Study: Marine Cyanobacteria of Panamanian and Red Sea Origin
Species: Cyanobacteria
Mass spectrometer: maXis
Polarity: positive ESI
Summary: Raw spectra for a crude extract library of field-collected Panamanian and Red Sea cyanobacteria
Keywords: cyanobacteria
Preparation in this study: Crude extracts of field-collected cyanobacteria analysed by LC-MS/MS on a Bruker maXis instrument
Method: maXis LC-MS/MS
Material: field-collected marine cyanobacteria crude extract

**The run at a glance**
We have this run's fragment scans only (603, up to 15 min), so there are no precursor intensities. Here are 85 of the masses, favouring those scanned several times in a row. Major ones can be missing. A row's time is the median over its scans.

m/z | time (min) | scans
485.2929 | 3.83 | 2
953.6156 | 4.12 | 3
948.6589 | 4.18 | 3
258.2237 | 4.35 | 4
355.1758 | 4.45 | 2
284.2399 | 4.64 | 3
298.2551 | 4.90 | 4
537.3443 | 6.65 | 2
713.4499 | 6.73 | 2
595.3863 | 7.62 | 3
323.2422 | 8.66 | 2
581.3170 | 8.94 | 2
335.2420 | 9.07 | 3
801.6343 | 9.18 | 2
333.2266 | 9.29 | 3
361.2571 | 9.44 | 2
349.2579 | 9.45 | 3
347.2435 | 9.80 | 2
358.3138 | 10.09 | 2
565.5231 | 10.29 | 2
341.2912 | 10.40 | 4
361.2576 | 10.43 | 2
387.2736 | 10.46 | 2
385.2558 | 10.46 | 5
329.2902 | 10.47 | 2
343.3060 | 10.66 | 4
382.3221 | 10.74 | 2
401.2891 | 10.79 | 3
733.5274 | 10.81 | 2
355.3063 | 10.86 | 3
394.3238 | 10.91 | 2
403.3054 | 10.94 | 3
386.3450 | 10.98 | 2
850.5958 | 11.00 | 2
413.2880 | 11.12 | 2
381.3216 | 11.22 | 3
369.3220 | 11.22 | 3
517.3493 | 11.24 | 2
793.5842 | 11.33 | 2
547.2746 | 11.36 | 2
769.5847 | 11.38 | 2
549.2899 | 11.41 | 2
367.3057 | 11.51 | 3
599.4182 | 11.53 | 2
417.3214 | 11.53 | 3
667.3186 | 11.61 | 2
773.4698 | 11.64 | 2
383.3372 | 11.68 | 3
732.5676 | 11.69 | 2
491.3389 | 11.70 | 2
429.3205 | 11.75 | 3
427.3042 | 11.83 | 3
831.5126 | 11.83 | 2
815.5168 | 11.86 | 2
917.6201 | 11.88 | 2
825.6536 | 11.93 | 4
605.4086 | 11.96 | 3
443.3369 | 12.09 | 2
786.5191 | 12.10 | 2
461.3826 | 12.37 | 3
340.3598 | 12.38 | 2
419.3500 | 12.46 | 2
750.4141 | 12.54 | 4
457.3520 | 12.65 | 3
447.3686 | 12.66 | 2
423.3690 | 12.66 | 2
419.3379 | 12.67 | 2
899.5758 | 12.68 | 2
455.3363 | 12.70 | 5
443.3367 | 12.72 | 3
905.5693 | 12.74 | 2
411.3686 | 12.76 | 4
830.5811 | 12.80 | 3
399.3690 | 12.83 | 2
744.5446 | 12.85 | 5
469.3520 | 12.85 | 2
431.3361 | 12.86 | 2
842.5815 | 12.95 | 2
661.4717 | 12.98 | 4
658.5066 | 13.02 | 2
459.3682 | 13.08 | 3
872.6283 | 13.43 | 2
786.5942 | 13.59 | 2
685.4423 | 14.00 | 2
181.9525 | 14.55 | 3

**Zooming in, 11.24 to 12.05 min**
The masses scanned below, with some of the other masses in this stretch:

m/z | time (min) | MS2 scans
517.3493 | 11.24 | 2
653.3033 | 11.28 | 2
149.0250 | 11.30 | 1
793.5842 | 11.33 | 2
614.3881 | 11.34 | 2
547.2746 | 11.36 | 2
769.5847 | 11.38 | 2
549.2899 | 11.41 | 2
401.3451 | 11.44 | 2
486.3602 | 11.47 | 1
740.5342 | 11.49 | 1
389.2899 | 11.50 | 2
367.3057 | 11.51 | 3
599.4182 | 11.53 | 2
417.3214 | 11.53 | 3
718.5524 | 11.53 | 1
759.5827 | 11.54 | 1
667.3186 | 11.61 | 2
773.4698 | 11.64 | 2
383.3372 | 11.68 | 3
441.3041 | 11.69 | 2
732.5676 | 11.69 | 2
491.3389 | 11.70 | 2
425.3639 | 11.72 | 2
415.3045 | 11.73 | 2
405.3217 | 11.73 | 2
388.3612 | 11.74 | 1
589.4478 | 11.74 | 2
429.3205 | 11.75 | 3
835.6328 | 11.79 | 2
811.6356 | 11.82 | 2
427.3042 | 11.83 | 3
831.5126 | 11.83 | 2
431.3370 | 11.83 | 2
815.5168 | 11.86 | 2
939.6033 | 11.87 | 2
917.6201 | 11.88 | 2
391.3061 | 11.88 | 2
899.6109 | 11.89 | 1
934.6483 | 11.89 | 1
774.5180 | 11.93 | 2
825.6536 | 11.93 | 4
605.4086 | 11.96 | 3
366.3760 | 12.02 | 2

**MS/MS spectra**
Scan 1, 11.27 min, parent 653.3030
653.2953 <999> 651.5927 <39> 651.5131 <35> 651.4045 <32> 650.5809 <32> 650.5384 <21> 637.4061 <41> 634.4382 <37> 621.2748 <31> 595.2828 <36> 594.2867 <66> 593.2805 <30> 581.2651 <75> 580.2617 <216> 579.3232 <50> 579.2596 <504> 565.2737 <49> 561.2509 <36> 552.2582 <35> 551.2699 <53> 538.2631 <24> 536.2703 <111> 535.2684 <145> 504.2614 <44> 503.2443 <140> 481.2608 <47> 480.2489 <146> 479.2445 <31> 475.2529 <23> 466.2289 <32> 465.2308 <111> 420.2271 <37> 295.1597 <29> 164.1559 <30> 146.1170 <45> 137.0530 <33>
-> C37H41N4O7+; most likely C37H40N4O7 as [M+H]+. No structure assigned. A better scan would help confirm this.

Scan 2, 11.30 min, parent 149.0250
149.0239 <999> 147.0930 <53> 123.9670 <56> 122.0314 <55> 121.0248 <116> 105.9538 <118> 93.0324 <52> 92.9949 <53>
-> Best ion formula, uncertain: C8H5O3+. A better scan would help confirm this.

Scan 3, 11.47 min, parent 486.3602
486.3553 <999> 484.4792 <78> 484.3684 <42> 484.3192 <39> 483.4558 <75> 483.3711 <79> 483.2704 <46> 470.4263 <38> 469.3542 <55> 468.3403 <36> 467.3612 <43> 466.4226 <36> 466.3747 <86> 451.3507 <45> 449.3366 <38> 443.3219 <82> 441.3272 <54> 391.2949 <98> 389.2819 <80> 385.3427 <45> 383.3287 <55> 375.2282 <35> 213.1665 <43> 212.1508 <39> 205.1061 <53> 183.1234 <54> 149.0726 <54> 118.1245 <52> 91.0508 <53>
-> Best ion formula, uncertain: C28H49NNaO4+. Another ion of the same compound would help confirm this.

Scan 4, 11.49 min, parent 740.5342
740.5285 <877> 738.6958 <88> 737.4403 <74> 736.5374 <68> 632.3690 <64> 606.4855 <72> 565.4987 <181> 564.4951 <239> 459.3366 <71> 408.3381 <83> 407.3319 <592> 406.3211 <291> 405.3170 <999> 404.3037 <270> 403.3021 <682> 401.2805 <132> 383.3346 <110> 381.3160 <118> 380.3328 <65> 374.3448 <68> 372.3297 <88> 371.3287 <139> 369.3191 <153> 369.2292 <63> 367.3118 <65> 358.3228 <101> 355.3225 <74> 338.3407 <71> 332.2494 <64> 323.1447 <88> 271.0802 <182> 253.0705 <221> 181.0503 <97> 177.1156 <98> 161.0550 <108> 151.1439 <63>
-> Best ion formula, uncertain: C39H75NNaO10+. Another ion of the same compound would help confirm this.

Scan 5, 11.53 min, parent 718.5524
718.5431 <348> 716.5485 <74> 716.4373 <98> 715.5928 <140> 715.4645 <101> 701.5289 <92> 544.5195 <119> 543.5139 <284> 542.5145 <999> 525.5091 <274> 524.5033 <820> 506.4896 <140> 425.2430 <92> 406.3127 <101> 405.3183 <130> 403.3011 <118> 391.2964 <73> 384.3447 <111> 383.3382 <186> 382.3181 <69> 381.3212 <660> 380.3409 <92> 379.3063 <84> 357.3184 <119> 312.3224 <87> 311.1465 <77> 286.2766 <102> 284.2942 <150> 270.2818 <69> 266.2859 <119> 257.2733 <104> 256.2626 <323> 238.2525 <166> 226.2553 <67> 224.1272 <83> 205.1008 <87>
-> Mass differences fit C6H8O6 to 542.5145. [M+H]+ of C39H75NO10; a weak lead is CCCCCCCCCCCCCCCC(O)C(COC1OC(C(=O)O)C(O)C(O)C1O)NC(=O)C(O)CCCCCCCCCCCCC or something close to it. A better scan would help confirm this.

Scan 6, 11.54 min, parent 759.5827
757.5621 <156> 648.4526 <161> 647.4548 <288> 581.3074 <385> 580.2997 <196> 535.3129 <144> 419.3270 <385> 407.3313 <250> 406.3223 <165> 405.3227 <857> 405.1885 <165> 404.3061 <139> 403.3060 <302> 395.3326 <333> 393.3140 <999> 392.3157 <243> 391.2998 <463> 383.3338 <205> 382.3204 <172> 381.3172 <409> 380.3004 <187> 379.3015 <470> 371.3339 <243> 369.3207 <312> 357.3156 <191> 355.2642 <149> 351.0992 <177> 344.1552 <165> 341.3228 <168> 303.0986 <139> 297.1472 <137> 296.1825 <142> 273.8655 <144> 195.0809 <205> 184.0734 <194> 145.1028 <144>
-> Best ion formula, uncertain: C44H80NaO8+. A better scan would help confirm this.

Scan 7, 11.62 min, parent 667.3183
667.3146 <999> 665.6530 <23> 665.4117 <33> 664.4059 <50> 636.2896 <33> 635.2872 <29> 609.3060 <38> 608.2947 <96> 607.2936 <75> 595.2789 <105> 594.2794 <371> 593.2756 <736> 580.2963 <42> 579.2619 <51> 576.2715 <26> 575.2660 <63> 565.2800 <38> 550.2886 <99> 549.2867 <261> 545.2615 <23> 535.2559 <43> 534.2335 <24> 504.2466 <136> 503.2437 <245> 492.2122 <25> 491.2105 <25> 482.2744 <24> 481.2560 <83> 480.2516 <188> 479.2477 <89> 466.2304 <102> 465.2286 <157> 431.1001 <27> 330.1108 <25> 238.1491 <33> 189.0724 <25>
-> Mass differences fit C2H4O2 to 607.2936. C38H43N4O7+; most likely C38H42N4O7 as [M+H]+. No structure assigned. Class: Tetrapyrroles and derivatives.
Candidates for C38H42N4O7 [M+H]+, with the chance of each:
  COC(=O)CCC1=C(C)c2cc3[nH]c(cc4nc(cc5[nH]c(cc1n2)c(C)c5CCC(=O)OC)C(CCC(=O)OC)=C4C)c(C)c3C(C)=O, p=23%
  C=Cc1c2[nH]c(c1C)C=C1N=C(C(=C(O)C(=O)OC)C3=NC(=CC4=NC(=C2)C(C)=C4CC)C(C)=C3C(=O)OC)C(CCC(=O)OCC)C1C, p=5%
  CCC1=C(C)C2=NC1=CC1=C(C)C3=C(O)C(C)(C(=O)OC)C(=C4NC(=CC5=NC(=C2)C(CC(=O)OC)=C5C)C(C)C4CCC(=O)OC)C3=N1, p=4%
  not listed, p=68%

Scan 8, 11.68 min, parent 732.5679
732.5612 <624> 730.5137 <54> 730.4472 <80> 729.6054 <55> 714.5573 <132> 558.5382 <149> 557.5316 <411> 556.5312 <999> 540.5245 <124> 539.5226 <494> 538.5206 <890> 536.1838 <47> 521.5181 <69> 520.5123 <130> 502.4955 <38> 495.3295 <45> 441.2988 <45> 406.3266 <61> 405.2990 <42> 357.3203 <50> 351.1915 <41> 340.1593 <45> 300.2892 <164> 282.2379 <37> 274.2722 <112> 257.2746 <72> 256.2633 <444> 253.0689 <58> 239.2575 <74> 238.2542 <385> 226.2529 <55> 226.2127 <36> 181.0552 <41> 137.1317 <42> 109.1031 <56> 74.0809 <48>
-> Mass differences fit H2O to 714.5573, C6H8O6 to 556.5312. Best ion formula, uncertain: C40H78NO10+. A better scan would help confirm this.
Candidates for C40H77NO10 [M+H]+, with the chance of each:
  CCCCCCCCCCCCCCCC(O)C(COC1OC(C(=O)O)C(O)C(O)C1O)NC(=O)C(O)CCCCCCCCCCCCCC (in silico), p=12%
  not listed, p=88%

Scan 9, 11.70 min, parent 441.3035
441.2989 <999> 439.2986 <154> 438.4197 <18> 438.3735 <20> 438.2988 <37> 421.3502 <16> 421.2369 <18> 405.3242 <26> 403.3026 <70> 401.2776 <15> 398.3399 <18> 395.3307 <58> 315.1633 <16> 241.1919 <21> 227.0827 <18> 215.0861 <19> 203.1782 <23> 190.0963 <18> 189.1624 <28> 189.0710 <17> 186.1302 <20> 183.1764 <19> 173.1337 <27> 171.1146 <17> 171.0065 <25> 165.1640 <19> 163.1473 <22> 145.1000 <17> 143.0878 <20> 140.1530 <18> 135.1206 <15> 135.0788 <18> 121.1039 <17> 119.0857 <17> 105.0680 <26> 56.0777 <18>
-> Reads as siloxane background ion. A better scan would help confirm this.

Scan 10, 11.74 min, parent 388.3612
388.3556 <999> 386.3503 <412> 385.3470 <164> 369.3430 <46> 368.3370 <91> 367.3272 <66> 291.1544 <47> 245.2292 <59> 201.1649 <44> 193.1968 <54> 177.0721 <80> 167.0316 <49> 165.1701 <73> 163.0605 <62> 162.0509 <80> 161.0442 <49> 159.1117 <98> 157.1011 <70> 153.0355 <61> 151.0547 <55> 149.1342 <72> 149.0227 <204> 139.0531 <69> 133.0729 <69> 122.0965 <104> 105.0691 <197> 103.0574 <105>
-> Best ion formula, uncertain: C26H46NO+. A better scan would help confirm this.

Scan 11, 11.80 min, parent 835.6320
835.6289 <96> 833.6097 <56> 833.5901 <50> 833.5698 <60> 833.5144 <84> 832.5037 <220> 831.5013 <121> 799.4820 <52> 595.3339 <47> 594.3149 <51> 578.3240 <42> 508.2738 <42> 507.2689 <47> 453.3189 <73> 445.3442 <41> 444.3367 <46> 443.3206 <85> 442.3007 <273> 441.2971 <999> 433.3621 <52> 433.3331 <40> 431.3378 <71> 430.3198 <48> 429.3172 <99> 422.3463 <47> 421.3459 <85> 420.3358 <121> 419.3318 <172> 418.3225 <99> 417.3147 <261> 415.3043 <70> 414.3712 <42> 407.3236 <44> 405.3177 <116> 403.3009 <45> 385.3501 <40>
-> Best ion formula, uncertain: C48H88N2O7P+. Another ion of the same compound would help confirm this.

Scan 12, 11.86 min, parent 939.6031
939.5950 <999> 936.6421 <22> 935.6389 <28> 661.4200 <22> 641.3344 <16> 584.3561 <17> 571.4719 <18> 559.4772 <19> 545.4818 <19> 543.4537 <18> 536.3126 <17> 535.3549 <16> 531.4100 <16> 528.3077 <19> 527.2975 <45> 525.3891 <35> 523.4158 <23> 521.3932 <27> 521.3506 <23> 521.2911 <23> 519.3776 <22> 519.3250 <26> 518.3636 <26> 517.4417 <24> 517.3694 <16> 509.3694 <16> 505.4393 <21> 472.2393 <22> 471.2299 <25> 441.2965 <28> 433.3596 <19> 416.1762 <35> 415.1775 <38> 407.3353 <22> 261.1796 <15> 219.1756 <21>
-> [M+Na]+ of C56H84O10; a weak lead is CC(C)(C)c1cc(CCC(=O)OCC(CO)(COC(=O)CCc2cc(C(C)(C)C)c(O)c(C(C)(C)C)c2)COC(=O)CCc2cc(C(C)(C)C)c(O)c(C(C)(C)C)c2)cc(C(C)(C)C)c1O or something close to it. A better scan would help confirm this.
Candidates for C56H84O10 [M+Na]+, with the chance of each:
  CC(C)(C)c1cc(CCC(=O)OCC(CO)(COC(=O)CCc2cc(C(C)(C)C)c(O)c(C(C)(C)C)c2)COC(=O)CCc2cc(C(C)(C)C)c(O)c(C(C)(C)C)c2)cc(C(C)(C)C)c1O, p=31%
  COCC(COC(=O)CCc1cc(C(C)C)c(O)c(C(C)(C)C)c1)(COC(=O)CCc1cc(C(C)(C)C)c(O)c(C(C)(C)C)c1)COC(=O)CCc1cc(C(C)(C)C)c(O)c(C(C)(C)C)c1, p=5%
  not listed, p=64%

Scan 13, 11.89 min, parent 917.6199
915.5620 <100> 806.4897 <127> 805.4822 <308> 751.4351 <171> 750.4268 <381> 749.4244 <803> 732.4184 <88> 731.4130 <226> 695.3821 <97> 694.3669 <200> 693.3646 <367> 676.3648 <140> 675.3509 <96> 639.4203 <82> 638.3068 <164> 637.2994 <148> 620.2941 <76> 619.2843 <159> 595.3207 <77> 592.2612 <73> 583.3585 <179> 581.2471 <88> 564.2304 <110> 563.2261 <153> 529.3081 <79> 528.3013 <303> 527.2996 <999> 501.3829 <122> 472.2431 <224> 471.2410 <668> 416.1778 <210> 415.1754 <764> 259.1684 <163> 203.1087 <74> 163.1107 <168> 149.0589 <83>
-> Comes out with scan 12, and the two masses fit one molecule, C56H84O10, as [M+Na]+ there and [M+H]+ here. [M+H]+ of C56H84O10; best candidate, uncertain: CC(C)(C)c1cc(CCC(=O)OCC(CO)(COC(=O)CCc2cc(C(C)(C)C)c(O)c(C(C)(C)C)c2)COC(=O)CCc2cc(C(C)(C)C)c(O)c(C(C)(C)C)c2)cc(C(C)(C)C)c1O.
Candidates for C56H84O10 [M+H]+, with the chance of each:
  CC(C)(C)c1cc(CCC(=O)OCC(CO)(COC(=O)CCc2cc(C(C)(C)C)c(O)c(C(C)(C)C)c2)COC(=O)CCc2cc(C(C)(C)C)c(O)c(C(C)(C)C)c2)cc(C(C)(C)C)c1O, p=56%
  not listed, p=44%

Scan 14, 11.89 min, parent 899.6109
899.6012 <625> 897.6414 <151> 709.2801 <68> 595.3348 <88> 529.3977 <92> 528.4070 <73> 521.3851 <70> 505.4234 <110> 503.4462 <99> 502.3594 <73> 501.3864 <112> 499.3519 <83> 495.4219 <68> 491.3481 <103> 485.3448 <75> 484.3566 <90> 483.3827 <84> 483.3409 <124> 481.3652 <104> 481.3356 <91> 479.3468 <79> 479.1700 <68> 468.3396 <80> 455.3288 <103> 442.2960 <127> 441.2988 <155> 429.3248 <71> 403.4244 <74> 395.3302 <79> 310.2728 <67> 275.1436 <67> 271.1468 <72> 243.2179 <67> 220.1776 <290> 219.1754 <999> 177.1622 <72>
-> Best ion formula, uncertain: C56H83O9+. Another ion of the same compound would help confirm this.

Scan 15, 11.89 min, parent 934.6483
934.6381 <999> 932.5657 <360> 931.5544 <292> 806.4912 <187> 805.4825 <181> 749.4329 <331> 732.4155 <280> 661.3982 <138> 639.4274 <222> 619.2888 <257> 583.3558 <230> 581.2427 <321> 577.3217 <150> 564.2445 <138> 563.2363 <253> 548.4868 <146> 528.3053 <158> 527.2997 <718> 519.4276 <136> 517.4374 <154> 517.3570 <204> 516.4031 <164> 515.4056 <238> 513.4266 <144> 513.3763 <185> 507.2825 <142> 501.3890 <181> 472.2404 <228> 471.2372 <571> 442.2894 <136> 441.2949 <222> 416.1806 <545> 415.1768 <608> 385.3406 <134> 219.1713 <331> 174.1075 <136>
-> Comes out with scan 12, and together they fit one molecule, C56H84O10, as [M+Na]+ there and [M+NH4]+ here. The ion is then C56H88NO10+.

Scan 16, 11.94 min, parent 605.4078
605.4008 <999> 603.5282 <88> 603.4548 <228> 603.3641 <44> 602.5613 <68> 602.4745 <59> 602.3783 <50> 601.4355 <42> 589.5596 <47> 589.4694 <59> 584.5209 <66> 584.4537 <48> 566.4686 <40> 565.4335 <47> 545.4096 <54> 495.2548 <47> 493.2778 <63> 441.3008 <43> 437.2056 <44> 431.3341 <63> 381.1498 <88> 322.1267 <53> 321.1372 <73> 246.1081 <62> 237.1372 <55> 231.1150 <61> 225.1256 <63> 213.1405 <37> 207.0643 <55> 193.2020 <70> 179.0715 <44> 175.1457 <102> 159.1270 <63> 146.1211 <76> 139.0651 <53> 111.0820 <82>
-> Best ion formula, uncertain: C33H58NaO8+. A better scan would help confirm this.

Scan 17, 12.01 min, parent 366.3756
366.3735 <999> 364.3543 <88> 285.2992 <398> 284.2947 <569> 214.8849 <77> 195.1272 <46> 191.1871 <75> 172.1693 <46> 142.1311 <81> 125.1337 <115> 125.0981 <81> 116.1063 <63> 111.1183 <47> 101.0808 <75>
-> Best ion formula, uncertain: C24H48NO+.

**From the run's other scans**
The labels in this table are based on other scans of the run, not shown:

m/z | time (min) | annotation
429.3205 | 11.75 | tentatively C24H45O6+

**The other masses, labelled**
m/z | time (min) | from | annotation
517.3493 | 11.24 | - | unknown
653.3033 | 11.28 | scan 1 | probably C37H40N4O7 [M+H]+
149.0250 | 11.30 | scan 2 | tentatively C8H5O3+
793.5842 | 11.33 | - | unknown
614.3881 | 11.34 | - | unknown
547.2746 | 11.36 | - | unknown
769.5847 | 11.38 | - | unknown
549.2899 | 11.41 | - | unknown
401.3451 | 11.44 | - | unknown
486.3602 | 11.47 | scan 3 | tentatively C28H49NNaO4+
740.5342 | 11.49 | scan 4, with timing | probably [M+Na]+ of the molecule that gives 718.5524 (C39H75NO10)
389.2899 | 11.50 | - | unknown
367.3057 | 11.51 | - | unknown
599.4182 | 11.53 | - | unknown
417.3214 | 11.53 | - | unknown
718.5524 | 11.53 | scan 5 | tentatively CCCCCCCCCCCCCCCC(O)C(COC1OC(C(=O)O)C(O)C(O)C1O)NC(=O)C(O)CCCCCCCCCCCCC or an isomer, C39H75NO10 [M+H]+
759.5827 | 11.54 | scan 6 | tentatively C44H80NaO8+
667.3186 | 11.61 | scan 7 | probably C38H42N4O7 [M+H]+
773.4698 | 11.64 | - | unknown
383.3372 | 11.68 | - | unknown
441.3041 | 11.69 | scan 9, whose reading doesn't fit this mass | unknown
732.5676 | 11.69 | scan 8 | tentatively C40H78NO10+
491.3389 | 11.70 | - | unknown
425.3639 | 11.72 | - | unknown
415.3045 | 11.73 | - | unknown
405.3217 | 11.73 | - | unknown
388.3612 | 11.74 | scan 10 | tentatively C26H46NO+
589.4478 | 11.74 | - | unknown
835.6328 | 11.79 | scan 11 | tentatively C48H88N2O7P+
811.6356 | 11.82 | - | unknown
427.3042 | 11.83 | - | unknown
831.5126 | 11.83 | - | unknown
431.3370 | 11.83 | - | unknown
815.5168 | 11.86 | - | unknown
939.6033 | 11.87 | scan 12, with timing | probably [M+Na]+ of the molecule that gives 917.6201 (C56H84O10), usually a lab contaminant
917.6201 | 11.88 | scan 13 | tentatively CC(C)(C)c1cc(CCC(=O)OCC(CO)(COC(=O)CCc2cc(C(C)(C)C)c(O)c(C(C)(C)C)c2)COC(=O)CCc2cc(C(C)(C)C)c(O)c(C(C)(C)C)c2)cc(C(C)(C)C)c1O, C56H84O10 [M+H]+, usually a lab contaminant
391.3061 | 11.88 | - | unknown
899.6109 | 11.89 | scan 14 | tentatively C56H83O9+
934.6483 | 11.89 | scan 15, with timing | probably [M+NH4]+ of the molecule that gives 917.6201 (C56H84O10), usually a lab contaminant
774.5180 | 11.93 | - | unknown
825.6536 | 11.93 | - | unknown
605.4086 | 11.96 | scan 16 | tentatively C33H58NaO8+
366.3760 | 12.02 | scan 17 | tentatively C24H48NO+

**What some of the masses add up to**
- At 11.53 min, 2 masses probably come from one molecule, tentatively CCCCCCCCCCCCCCCC(O)C(COC1OC(C(=O)O)C(O)C(O)C1O)NC(=O)C(O)CCCCCCCCCCCCC or an isomer (C39H75NO10): 718.5524 [M+H]+ and 740.5342 [M+Na]+.
- At 11.88 min, 3 masses probably come from one molecule, tentatively CC(C)(C)c1cc(CCC(=O)OCC(CO)(COC(=O)CCc2cc(C(C)(C)C)c(O)c(C(C)(C)C)c2)COC(=O)CCc2cc(C(C)(C)C)c(O)c(C(C)(C)C)c2)cc(C(C)(C)C)c1O (C56H84O10), usually a lab contaminant: 917.6201 [M+H]+, 939.6033 [M+Na]+ and 934.6483 [M+NH4]+.